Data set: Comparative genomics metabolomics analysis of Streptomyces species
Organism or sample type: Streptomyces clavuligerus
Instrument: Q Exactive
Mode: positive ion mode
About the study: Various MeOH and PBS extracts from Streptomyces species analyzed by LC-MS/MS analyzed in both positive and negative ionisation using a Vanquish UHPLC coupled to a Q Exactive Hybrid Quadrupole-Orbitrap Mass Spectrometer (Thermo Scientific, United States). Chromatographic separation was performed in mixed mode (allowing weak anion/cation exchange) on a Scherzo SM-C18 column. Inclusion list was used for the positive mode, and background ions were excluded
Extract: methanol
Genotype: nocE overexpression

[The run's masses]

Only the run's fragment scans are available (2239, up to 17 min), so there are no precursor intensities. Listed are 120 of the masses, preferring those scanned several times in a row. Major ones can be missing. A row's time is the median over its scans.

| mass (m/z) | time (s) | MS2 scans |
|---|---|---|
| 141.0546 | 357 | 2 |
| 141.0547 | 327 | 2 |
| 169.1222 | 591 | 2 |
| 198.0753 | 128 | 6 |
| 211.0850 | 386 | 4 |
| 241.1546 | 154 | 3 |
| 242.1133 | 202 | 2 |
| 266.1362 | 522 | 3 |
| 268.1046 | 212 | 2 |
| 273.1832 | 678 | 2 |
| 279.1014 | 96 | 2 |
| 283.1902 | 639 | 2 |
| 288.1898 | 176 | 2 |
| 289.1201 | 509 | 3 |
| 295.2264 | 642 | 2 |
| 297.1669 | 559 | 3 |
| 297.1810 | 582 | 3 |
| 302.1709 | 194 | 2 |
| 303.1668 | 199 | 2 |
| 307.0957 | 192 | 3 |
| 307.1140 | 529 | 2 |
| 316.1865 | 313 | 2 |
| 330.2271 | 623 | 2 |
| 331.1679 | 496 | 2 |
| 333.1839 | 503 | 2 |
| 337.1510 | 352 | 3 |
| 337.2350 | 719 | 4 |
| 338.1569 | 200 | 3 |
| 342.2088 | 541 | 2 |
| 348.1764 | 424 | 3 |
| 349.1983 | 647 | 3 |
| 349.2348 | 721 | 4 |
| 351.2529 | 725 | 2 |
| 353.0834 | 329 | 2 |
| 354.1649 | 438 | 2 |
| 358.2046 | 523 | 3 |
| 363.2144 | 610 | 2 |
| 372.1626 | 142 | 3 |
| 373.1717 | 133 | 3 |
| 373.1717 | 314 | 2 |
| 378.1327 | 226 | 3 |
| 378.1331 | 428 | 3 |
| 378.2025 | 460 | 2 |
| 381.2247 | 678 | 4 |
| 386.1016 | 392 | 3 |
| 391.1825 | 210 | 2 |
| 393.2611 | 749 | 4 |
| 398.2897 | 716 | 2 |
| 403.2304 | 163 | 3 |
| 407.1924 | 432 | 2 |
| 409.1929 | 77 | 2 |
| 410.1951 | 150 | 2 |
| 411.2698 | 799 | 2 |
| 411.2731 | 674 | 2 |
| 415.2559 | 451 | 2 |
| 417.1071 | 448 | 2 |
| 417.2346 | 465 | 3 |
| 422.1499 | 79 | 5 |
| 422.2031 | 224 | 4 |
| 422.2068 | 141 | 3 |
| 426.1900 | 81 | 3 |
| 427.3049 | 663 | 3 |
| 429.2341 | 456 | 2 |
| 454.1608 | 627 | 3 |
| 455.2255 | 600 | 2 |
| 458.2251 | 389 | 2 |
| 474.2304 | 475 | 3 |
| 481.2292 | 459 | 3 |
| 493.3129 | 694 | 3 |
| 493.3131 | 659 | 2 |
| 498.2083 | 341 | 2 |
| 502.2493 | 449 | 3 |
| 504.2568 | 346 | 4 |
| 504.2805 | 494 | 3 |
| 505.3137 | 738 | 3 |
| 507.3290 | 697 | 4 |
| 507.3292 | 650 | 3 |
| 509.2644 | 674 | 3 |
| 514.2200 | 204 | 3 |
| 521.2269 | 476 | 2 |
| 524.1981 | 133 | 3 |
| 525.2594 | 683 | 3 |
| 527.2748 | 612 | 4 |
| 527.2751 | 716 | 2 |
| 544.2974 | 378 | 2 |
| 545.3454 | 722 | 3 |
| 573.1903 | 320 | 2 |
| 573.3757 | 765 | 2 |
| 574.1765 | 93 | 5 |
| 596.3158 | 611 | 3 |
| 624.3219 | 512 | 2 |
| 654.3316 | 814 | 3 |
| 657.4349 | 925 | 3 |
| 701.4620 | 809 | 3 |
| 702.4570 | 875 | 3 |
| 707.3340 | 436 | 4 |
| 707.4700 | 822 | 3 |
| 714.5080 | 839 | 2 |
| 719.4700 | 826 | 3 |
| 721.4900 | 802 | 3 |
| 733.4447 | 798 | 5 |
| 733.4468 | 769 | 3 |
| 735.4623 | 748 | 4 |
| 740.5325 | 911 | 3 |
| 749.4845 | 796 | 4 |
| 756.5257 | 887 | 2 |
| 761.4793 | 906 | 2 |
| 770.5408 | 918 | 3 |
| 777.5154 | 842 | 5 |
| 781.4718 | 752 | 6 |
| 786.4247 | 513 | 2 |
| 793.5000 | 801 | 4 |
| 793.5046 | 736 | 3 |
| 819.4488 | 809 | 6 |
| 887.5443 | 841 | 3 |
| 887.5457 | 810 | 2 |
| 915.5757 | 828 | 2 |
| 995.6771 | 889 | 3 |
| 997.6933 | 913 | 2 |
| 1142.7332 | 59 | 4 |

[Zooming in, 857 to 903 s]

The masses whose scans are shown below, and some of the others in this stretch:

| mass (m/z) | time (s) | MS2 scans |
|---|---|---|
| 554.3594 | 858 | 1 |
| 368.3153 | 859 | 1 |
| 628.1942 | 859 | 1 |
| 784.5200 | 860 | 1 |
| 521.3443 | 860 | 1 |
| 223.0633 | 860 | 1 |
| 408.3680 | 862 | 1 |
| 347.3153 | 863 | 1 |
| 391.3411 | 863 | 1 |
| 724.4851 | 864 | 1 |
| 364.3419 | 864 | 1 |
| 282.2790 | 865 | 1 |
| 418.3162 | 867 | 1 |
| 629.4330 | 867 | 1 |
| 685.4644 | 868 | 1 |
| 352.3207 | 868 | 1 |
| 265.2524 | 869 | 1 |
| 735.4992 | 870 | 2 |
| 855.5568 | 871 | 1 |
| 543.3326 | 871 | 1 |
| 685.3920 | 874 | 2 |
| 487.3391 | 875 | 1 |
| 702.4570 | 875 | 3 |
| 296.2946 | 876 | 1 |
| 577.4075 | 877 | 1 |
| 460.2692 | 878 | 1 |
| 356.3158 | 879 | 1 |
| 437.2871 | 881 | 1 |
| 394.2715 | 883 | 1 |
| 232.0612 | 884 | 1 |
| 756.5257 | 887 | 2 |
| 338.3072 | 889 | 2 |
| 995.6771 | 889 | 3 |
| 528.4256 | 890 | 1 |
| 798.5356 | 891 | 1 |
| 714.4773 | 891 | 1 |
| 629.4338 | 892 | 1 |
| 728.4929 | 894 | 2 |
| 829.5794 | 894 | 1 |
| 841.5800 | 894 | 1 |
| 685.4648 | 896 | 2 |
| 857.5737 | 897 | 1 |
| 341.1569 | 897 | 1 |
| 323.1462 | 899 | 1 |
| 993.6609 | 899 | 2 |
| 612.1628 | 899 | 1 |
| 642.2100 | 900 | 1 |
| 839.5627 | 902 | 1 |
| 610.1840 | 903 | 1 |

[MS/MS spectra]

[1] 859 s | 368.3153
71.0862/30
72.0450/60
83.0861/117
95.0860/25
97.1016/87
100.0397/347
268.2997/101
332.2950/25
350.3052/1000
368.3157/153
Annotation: Likely 4-[[(Z)-octadec-9-enyl]amino]-4-oxobutanoic acid, CCCCCCCCC=CCCCCCCCCNC(=O)CCC(=O)O or a close isomer (C22H41NO3, [M+H]+). Confidence 0.72.
Fragment ions:
- 72.0450 = C3H6NO+
- 83.0861 = C6H11+
- 97.1016 = C7H13+
- 100.0397 = C4H6NO2+
- 268.2997 = C18H38N+
- 350.3052 = C22H40NO2+ (loss of H2O)
- 368.3157 = C22H42NO3+ precursor

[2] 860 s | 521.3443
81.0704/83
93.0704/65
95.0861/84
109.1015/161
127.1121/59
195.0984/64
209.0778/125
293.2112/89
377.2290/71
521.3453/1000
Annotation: Low-mass fragments fit 127.1121 C8H15O+, 109.1015 C8H13+, 95.0861 C7H11+, 93.0704 C7H9+, 81.0704 C6H9+.

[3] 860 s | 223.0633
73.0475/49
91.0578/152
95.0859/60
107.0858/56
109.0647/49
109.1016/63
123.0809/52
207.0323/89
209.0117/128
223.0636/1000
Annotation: Low-mass fragments fit 109.0647 C7H9O+, 107.0858 C8H11+, 95.0859 C7H11+.

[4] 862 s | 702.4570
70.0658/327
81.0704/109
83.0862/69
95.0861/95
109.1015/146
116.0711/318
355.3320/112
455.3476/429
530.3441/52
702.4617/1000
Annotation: Low-mass fragments fit 116.0711 C5H10NO2+, 109.1015 C8H13+, 95.0861 C7H11+, 81.0704 C6H9+.

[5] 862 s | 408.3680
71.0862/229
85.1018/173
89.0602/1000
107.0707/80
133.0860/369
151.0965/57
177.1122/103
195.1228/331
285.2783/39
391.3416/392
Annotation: Tentatively 2-[2-[2-(2-tetradecoxyethoxy)ethoxy]ethoxy]ethanol, CCCCCCCCCCCCCCOCCOCCOCCOCCO or a related isomer (C22H46O5, [M+NH4]+). Confidence 0.68. Likely class: Organooxygen compounds.
Fragment ions:
- 71.0862 = C5H11+
- 85.1018 = C6H13+
- 107.0707 = C4H11O3+
- 151.0965 = C6H15O4+
- 195.1228 = C8H19O5+
- 391.3416 = C22H47O5+ (loss of NH3)

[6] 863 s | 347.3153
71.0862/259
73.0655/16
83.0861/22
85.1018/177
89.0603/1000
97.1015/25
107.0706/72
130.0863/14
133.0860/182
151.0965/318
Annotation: The ion is C20H43O4+. Confidence 1.00.
Fragment ions:
- 71.0862 = C5H11+
- 85.1018 = C6H13+
- 107.0706 = C4H11O3+
- 151.0965 = C6H15O4+

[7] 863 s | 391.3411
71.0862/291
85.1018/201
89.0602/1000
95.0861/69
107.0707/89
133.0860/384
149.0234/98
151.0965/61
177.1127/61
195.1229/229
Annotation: Comes out with scan 5, and together they fit one molecule, C22H46O5, as [M+NH4]+ there and [M+H]+ here. The ion is then C22H47O5+.
Fragment ions:
- 71.0862 = C5H11+
- 85.1018 = C6H13+
- 95.0861 = C7H11+
- 107.0707 = C4H11O3+
- 151.0965 = C6H15O4+
- 195.1229 = C8H19O5+

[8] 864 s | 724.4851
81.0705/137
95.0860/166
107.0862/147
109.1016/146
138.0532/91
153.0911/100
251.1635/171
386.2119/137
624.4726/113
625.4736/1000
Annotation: Low-mass fragments fit 109.1016 C8H13+, 107.0862 C8H11+, 95.0860 C7H11+, 81.0705 C6H9+.

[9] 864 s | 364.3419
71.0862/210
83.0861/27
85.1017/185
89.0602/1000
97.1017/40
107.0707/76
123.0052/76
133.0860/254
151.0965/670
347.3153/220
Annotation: Tentatively 2-[2-(2-tetradecoxyethoxy)ethoxy]ethanol, CCCCCCCCCCCCCCOCCOCCOCCO or a related isomer (C20H42O4, [M+NH4]+). Confidence 0.61.
Fragment ions:
- 71.0862 = C5H11+
- 85.1017 = C6H13+
- 107.0707 = C4H11O3+
- 151.0965 = C6H15O4+
- 347.3153 = C20H43O4+ (loss of NH3)

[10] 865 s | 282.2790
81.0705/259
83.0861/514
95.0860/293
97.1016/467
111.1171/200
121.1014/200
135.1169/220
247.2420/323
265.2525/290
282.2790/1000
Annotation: Tentatively the lipid FA 18:1 amide (C18H35NO, [M+H]+). Confidence 0.52.
Fragment ions:
- 81.0705 = C6H9+
- 83.0861 = C6H11+
- 95.0860 = C7H11+
- 97.1016 = C7H13+
- 111.1171 = C8H15+
- 121.1014 = C9H13+
- 135.1169 = C10H15+
- 247.2420 = C18H31+ (loss of H2O + NH3)
- 265.2525 = C18H33O+ (loss of NH3)
- 282.2790 = C18H36NO+ precursor

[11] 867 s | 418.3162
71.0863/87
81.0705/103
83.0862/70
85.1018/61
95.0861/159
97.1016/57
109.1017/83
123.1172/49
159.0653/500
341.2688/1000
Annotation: Ion formula probably C22H44NO6+.
Fragment ions:
- 71.0863 = C5H11+
- 81.0705 = C6H9+
- 83.0862 = C6H11+
- 85.1018 = C6H13+
- 95.0861 = C7H11+
- 97.1016 = C7H13+
- 109.1017 = C8H13+
- 123.1172 = C9H15+
- 159.0653 = C7H11O4+
- 341.2688 = C20H37O4+ (loss of C2H7NO2)

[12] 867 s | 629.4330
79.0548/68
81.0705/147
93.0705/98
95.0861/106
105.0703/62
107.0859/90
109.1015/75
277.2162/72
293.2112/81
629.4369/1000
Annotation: Low-mass fragments fit 109.1015 C8H13+, 107.0859 C8H11+, 105.0703 C8H9+, 95.0861 C7H11+, 93.0705 C7H9+, 79.0548 C6H7+.

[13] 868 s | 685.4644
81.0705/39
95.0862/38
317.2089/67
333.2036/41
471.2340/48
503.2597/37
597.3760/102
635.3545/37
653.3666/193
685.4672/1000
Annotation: Ion formula probably C39H66NaO8+. Confidence 0.57.
Fragment ions:
- 81.0705 = C6H9+
- 95.0862 = C7H11+
- 317.2089 = C18H30NaO3+
- 333.2036 = C18H30NaO4+
- 597.3760 = C34H54NaO7+ (loss of C5H12O)
- 685.4672 = C39H66NaO8+ precursor

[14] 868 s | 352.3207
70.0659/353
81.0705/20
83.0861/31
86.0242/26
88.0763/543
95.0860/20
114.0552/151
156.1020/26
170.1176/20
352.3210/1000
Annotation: Tentatively 1-[(3S)-3-hydroxypyrrolidin-1-yl]octadec-9-en-1-one, CCCCCCCCC=CCCCCCCCC(=O)N1CCC(O)C1 or a related isomer (C22H41NO2, [M+H]+). Confidence 0.52.
Candidates for C22H41NO2 [M+H]+, with the chance of each:
- 1-[(3S)-3-hydroxypyrrolidin-1-yl]octadec-9-en-1-one, CCCCCCCCC=CCCCCCCCC(=O)N1CCC(O)C1 (0.38)
- none of these (0.62)
Fragment ions:
- 70.0659 = C4H8N+
- 83.0861 = C6H11+
- 86.0242 = C3H4NO2+
- 88.0763 = C4H10NO+
- 114.0552 = C5H8NO2+
- 156.1020 = C8H14NO2+
- 352.3210 = C22H42NO2+ precursor

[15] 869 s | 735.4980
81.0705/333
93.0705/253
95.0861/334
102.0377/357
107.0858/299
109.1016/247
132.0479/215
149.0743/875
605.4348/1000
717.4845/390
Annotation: Low-mass fragments fit 109.1016 C8H13+, 107.0858 C8H11+, 95.0861 C7H11+, 93.0705 C7H9+.

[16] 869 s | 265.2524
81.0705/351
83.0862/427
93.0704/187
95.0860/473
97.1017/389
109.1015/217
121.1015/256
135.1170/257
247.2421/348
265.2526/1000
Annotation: Elutes with scan 10, and together they fit one molecule, C18H35NO, as [M+H]+ there and [M+H-NH3]+ here. Going by this scan only: Lipid FA 18:1 (C18H34O2, [M+H-H2O]+), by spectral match.
Fragment ions:
- 81.0705 = C6H9+
- 83.0862 = C6H11+
- 93.0704 = C7H9+
- 95.0860 = C7H11+
- 97.1017 = C7H13+
- 109.1015 = C8H13+
- 121.1015 = C9H13+
- 135.1170 = C10H15+
- 247.2421 = C18H31+ (loss of H2O)
- 265.2526 = C18H33O+ precursor

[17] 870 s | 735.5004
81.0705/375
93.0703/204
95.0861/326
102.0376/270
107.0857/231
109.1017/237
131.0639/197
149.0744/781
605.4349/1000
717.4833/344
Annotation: Low-mass fragments fit 109.1017 C8H13+, 107.0857 C8H11+, 95.0861 C7H11+, 93.0703 C7H9+, 81.0705 C6H9+.

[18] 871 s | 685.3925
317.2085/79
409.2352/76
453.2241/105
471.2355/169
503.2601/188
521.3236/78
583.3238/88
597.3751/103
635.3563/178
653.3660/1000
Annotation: Losses from the precursor: CH4O to 653.3660.

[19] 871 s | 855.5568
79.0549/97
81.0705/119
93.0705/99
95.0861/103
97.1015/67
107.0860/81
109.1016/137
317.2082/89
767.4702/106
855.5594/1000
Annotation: Low-mass fragments fit 109.1016 C8H13+, 107.0860 C8H11+, 97.1015 C7H13+, 95.0861 C7H11+, 93.0705 C7H9+, 81.0705 C6H9+.

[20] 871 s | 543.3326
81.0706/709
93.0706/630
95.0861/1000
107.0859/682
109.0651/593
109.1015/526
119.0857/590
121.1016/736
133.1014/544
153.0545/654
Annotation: The ion is C32H47O7+. Confidence 0.99.
Fragment ions:
- 81.0706 = C6H9+
- 93.0706 = C7H9+
- 95.0861 = C7H11+
- 107.0859 = C8H11+
- 109.0651 = C7H9O+
- 109.1015 = C8H13+
- 119.0857 = C9H11+
- 121.1016 = C9H13+
- 133.1014 = C10H13+
- 153.0545 = C8H9O3+

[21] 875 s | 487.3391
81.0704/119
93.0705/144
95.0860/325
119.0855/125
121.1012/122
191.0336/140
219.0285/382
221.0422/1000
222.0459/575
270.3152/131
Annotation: Low-mass fragments fit 121.1012 C9H13+, 119.0855 C9H11+, 95.0860 C7H11+, 93.0705 C7H9+, 81.0704 C6H9+.

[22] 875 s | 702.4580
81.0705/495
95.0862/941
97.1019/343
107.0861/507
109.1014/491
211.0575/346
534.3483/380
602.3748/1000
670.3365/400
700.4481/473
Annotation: Ion formula probably C40H64NO9+. This scan alone may not settle the call. Confidence 0.80.
Fragment ions:
- 81.0705 = C6H9+
- 95.0862 = C7H11+
- 97.1019 = C7H13+
- 107.0861 = C8H11+
- 109.1014 = C8H13+

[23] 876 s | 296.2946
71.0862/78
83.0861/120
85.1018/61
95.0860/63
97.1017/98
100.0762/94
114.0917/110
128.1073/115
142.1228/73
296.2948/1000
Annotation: C19H38NO+; most likely C19H37NO as [M+H]+. No structure assigned. Confidence 0.79.
Fragment ions:
- 71.0862 = C5H11+
- 83.0861 = C6H11+
- 85.1018 = C6H13+
- 95.0860 = C7H11+
- 97.1017 = C7H13+
- 100.0762 = C5H10NO+
- 114.0917 = C6H12NO+
- 128.1073 = C7H14NO+
- 142.1228 = C8H16NO+
- 296.2948 = C19H38NO+ precursor

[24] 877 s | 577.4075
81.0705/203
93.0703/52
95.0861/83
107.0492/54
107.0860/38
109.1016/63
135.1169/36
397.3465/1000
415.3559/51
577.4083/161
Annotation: Tentative formulas, best first: C38H57O2S+, score 0.18. Low-mass fragments fit 109.1016 C8H13+, 107.0492 C7H7O+, 95.0861 C7H11+, 93.0703 C7H9+, 81.0705 C6H9+.

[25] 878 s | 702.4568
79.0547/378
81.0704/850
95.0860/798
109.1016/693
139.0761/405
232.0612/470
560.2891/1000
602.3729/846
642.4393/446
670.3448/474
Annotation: Ion formula probably C40H64NO9+. Confidence 0.81.
Fragment ions:
- 79.0547 = C6H7+
- 81.0704 = C6H9+
- 95.0860 = C7H11+
- 109.1016 = C8H13+
- 139.0761 = C8H11O2+
- 232.0612 = C12H10NO4+
- 642.4393 = C38H60NO7+ (loss of C2H4O2)

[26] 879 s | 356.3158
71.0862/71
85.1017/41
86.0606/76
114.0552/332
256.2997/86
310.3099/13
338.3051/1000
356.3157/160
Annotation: Tentatively 4-[hexadecyl(methyl)amino]-4-oxobutanoic acid, CCCCCCCCCCCCCCCCN(C)C(=O)CCC(=O)O or a related isomer (C21H41NO3, [M+H]+). Confidence 0.68. Likely class: Fatty Acyls.
Fragment ions:
- 71.0862 = C5H11+
- 85.1017 = C6H13+
- 86.0606 = C4H8NO+
- 114.0552 = C5H8NO2+
- 256.2997 = C17H38N+
- 338.3051 = C21H40NO2+ (loss of H2O)
- 356.3157 = C21H42NO3+ precursor

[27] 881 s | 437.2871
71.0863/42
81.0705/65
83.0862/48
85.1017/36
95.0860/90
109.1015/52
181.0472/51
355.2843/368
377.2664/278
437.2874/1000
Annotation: Ion formula probably C23H42NaO6+.
Fragment ions:
- 71.0863 = C5H11+
- 81.0705 = C6H9+
- 83.0862 = C6H11+
- 85.1017 = C6H13+
- 95.0860 = C7H11+
- 109.1015 = C8H13+
- 181.0472 = C7H10NaO4+
- 355.2843 = C21H39O4+ (loss of C2H3NaO2)
- 377.2664 = C21H38NaO4+ (loss of C2H4O2)
- 437.2874 = C23H42NaO6+ precursor

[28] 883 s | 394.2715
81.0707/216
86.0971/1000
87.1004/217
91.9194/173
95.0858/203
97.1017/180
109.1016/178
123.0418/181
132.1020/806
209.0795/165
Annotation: Appears at about the same time as scan 26, and the two masses fit one molecule, C21H41NO3, as [M+H]+ there and [M+K]+ here. The ion is then C21H41KNO3+.
Fragment ions:
- 81.0707 = C6H9+
- 86.0971 = C5H12N+
- 95.0858 = C7H11+
- 97.1017 = C7H13+
- 109.1016 = C8H13+
- 132.1020 = C6H14NO2+

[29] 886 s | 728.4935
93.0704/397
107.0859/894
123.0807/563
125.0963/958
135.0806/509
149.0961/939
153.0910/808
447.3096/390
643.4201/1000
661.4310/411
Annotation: C39H70NO11+; most likely C39H66O11 as [M+NH4]+. No structure assigned. Confidence 0.96.
Fragment ions:
- 93.0704 = C7H9+
- 107.0859 = C8H11+
- 123.0807 = C8H11O+
- 125.0963 = C8H13O+
- 135.0806 = C9H11O+
- 149.0961 = C10H13O+
- 153.0910 = C9H13O2+
- 643.4201 = C38H59O8+
- 661.4310 = C38H61O9+

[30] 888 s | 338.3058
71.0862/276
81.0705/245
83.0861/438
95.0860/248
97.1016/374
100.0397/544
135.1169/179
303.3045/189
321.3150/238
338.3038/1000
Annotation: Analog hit: FA 18:1 amide | [M+H]+ | delta +56.0262 | +C3H4O. (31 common, 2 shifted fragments) Ion C21H40NO2+, neutral C21H39NO2. The link is tentative.
Fragment ions:
- 71.0862 = C5H11+
- 81.0705 = C6H9+
- 83.0861 = C6H11+
- 95.0860 = C7H11+
- 97.1016 = C7H13+
- 135.1169 = C10H15+
- 338.3038 = C21H40NO2+ precursor

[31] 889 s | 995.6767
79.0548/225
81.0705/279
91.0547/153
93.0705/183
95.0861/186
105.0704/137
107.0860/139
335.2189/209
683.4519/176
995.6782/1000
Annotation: Low-mass fragments fit 107.0860 C8H11+, 105.0704 C8H9+, 95.0861 C7H11+, 93.0705 C7H9+, 91.0547 C7H7+, 79.0548 C6H7+.

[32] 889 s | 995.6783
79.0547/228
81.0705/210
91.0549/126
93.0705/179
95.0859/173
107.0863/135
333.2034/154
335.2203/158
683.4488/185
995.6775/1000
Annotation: Low-mass fragments fit 95.0859 C7H11+, 93.0705 C7H9+, 81.0705 C6H9+, 79.0547 C6H7+.

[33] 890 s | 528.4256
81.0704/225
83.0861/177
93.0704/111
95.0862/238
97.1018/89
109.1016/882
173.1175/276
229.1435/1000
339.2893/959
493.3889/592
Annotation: The ion is C30H58NO6+. Confidence 1.00.
Fragment ions:
- 81.0704 = C6H9+
- 83.0861 = C6H11+
- 93.0704 = C7H9+
- 95.0862 = C7H11+
- 97.1018 = C7H13+
- 109.1016 = C8H13+
- 173.1175 = C9H17O3+
- 229.1435 = C12H21O4+
- 339.2893 = C21H39O3+
- 493.3889 = C30H53O5+ (loss of H2O + NH3)

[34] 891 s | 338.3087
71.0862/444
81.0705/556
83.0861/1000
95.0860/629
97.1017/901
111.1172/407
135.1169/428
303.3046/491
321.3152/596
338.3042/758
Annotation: Low-mass fragments fit 135.1169 C10H15+, 111.1172 C8H15+, 97.1017 C7H13+, 95.0860 C7H11+, 83.0861 C6H11+, 81.0705 C6H9+.

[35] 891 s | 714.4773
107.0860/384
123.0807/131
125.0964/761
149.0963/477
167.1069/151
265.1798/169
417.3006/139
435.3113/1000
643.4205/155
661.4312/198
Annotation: C38H68NO11+; most likely C38H64O11 as [M+NH4]+. No structure assigned. Confidence 1.00.
Fragment ions:
- 107.0860 = C8H11+
- 123.0807 = C8H11O+
- 125.0964 = C8H13O+
- 149.0963 = C10H13O+
- 167.1069 = C10H15O2+
- 265.1798 = C16H25O3+
- 417.3006 = C26H41O4+
- 435.3113 = C26H43O5+
- 643.4205 = C38H59O8+
- 661.4312 = C38H61O9+ (loss of 2 H2O + NH3)

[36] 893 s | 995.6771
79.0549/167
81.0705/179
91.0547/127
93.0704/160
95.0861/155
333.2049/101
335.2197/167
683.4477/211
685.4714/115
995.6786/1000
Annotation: Low-mass fragments fit 95.0861 C7H11+, 93.0704 C7H9+, 91.0547 C7H7+, 81.0705 C6H9+.

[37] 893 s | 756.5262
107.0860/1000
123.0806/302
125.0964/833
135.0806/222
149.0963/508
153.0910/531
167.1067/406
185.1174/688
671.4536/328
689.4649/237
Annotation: C41H74NO11+; most likely C41H70O11 as [M+NH4]+. No structure assigned. Confidence 1.00.
Candidates for C41H70O11 [M+NH4]+, with the chance of each:
- COC1CC(CC2CCC(C)C(C(C)C(=O)O)O2)OC2(OC(C)(C3CCC(C)(C4OC(C5OC(CO)(OC)C(C)CC5C)CC4C)O3)CC2C)C1C (0.08)
- COCC1(O)OC(C2CC(C)C(C3(C)CCC(C4(C)CC(C)C5(OC(CC6CCC(C)C(C(C)C(=O)O)O6)CC(OC)C5C)O4)O3)O2)C(C)CC1C (0.04)
- COC(=O)C(C)C1OC(CC2CC(OC)C(C)C3(O2)OC(C)(C2CCC(C)(C4OC(C5OC(O)(CO)C(C)CC5C)CC4C)O2)CC3C)CCC1C (in silico) (0.04)
- COC1CC(CC(O)CCC(C)C=C(C)C(=O)O)OC2(OC(C)(C3CCC(C)(C4OC(C5OC(OC)(OC)C(C)CC5C)CC4C)O3)CC2C)C1C (0.04)
- none of these (0.80)
Fragment ions:
- 107.0860 = C8H11+
- 123.0806 = C8H11O+
- 125.0964 = C8H13O+
- 135.0806 = C9H11O+
- 149.0963 = C10H13O+
- 153.0910 = C9H13O2+
- 167.1067 = C10H15O2+
- 185.1174 = C10H17O3+
- 671.4536 = C40H63O8+
- 689.4649 = C40H65O9+

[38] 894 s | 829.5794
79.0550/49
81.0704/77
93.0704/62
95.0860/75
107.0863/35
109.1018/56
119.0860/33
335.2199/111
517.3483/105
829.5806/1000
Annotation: Low-mass fragments fit 119.0860 C9H11+, 109.1018 C8H13+, 95.0860 C7H11+, 93.0704 C7H9+, 81.0704 C6H9+.

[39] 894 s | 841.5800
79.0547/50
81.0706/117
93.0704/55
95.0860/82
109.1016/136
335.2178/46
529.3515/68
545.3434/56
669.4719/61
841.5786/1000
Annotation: Ion formula probably C48H82NaO10+. Confidence 0.56.
Fragment ions:
- 79.0547 = C6H7+
- 81.0706 = C6H9+
- 93.0704 = C7H9+
- 95.0860 = C7H11+
- 109.1016 = C8H13+
- 841.5786 = C48H82NaO10+ precursor

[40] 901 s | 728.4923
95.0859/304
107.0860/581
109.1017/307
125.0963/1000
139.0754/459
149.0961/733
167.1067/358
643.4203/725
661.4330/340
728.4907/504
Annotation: Low-mass fragments fit 149.0961 C10H13O+, 125.0963 C8H13O+, 109.1017 C8H13+, 107.0860 C8H11+, 95.0859 C7H11+.

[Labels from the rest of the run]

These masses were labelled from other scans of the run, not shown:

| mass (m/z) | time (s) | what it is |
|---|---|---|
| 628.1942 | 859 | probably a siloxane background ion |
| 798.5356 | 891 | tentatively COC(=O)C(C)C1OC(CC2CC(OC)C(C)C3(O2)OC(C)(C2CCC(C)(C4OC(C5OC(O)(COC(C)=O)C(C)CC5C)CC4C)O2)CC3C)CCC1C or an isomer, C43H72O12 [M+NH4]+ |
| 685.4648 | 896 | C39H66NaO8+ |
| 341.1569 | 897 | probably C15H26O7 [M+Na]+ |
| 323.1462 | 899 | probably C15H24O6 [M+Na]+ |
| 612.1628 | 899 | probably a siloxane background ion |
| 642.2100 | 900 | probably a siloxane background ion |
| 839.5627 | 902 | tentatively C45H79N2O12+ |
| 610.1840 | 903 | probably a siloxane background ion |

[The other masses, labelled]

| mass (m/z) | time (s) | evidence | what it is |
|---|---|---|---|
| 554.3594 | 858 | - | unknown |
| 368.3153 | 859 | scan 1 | likely 4-[[(Z)-octadec-9-enyl]amino]-4-oxobutanoic acid or an isomer, C22H41NO3 [M+H]+ |
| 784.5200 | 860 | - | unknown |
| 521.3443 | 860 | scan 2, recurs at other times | unknown (perhaps background, or a peak's tail) |
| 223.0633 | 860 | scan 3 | unknown |
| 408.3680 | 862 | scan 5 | tentatively 2-[2-[2-(2-tetradecoxyethoxy)ethoxy]ethoxy]ethanol or an isomer, C22H46O5 [M+NH4]+, usually a lab contaminant |
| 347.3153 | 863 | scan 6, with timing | probably [M+H]+ of the molecule that gives 364.3419 (tentatively 2-[2-(2-tetradecoxyethoxy)ethoxy]ethanol or an isomer), usually a lab contaminant |
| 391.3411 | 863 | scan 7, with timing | probably [M+H]+ of the molecule that gives 408.3680 (C22H46O5), usually a lab contaminant |
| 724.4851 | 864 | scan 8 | unknown |
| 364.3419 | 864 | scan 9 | tentatively 2-[2-(2-tetradecoxyethoxy)ethoxy]ethanol or an isomer, C20H42O4 [M+NH4]+, usually a lab contaminant |
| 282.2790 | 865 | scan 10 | tentatively FA 18:1 amide, C18H35NO [M+H]+, usually a lab contaminant |
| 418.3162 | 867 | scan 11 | tentatively C22H44NO6+ |
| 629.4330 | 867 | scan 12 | unknown |
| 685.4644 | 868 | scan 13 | tentatively C39H66NaO8+ |
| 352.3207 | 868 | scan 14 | tentatively 1-[(3S)-3-hydroxypyrrolidin-1-yl]octadec-9-en-1-one or an isomer, C22H41NO2 [M+H]+ |
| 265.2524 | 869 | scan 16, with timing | putatively FA 18:1, C18H34O2 [M+H-H2O]+, though it may just be [M+H-NH3]+ of the molecule that gives 282.2790 (tentatively FA 18:1 amide), usually a lab contaminant |
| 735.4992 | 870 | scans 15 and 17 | unknown |
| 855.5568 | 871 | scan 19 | unknown |
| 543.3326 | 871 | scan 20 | C32H47O7+ |
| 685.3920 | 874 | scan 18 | unknown |
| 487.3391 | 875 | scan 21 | unknown |
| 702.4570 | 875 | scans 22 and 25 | tentatively C40H64NO9+ |
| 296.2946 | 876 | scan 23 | probably C19H37NO [M+H]+ |
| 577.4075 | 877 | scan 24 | unknown |
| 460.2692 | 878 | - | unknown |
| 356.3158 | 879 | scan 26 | tentatively 4-[hexadecyl(methyl)amino]-4-oxobutanoic acid or an isomer, C21H41NO3 [M+H]+ |
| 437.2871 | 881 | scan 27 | tentatively C23H42NaO6+ |
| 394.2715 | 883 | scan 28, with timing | probably [M+K]+ of the molecule that gives 356.3158 (C21H41NO3) |
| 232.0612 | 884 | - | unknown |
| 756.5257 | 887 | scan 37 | probably C41H70O11 [M+NH4]+ |
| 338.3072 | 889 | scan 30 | probably C21H39NO2 [M+H]+ |
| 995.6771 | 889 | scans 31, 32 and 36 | unknown |
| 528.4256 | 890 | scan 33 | C30H58NO6+ |
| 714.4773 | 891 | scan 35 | probably C38H64O11 [M+NH4]+ |
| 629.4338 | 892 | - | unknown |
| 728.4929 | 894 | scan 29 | probably C39H66O11 [M+NH4]+ |
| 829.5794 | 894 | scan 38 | unknown |
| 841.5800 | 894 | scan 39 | tentatively C48H82NaO10+ |
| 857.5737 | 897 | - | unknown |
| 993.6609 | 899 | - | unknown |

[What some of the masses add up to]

- At 862 s, 2 masses probably come from one molecule, tentatively 2-[2-[2-(2-tetradecoxyethoxy)ethoxy]ethoxy]ethanol or an isomer (C22H46O5), usually a lab contaminant: 408.3680 [M+NH4]+ and 391.3411 [M+H]+.
- At 864 s, 2 masses probably come from one molecule, tentatively 2-[2-(2-tetradecoxyethoxy)ethoxy]ethanol or an isomer (C20H42O4), usually a lab contaminant: 364.3419 [M+NH4]+ and 347.3153 [M+H]+.
- At 879 s, 2 masses probably come from one molecule, tentatively 4-[hexadecyl(methyl)amino]-4-oxobutanoic acid or an isomer (C21H41NO3): 356.3158 [M+H]+ and 394.2715 [M+K]+.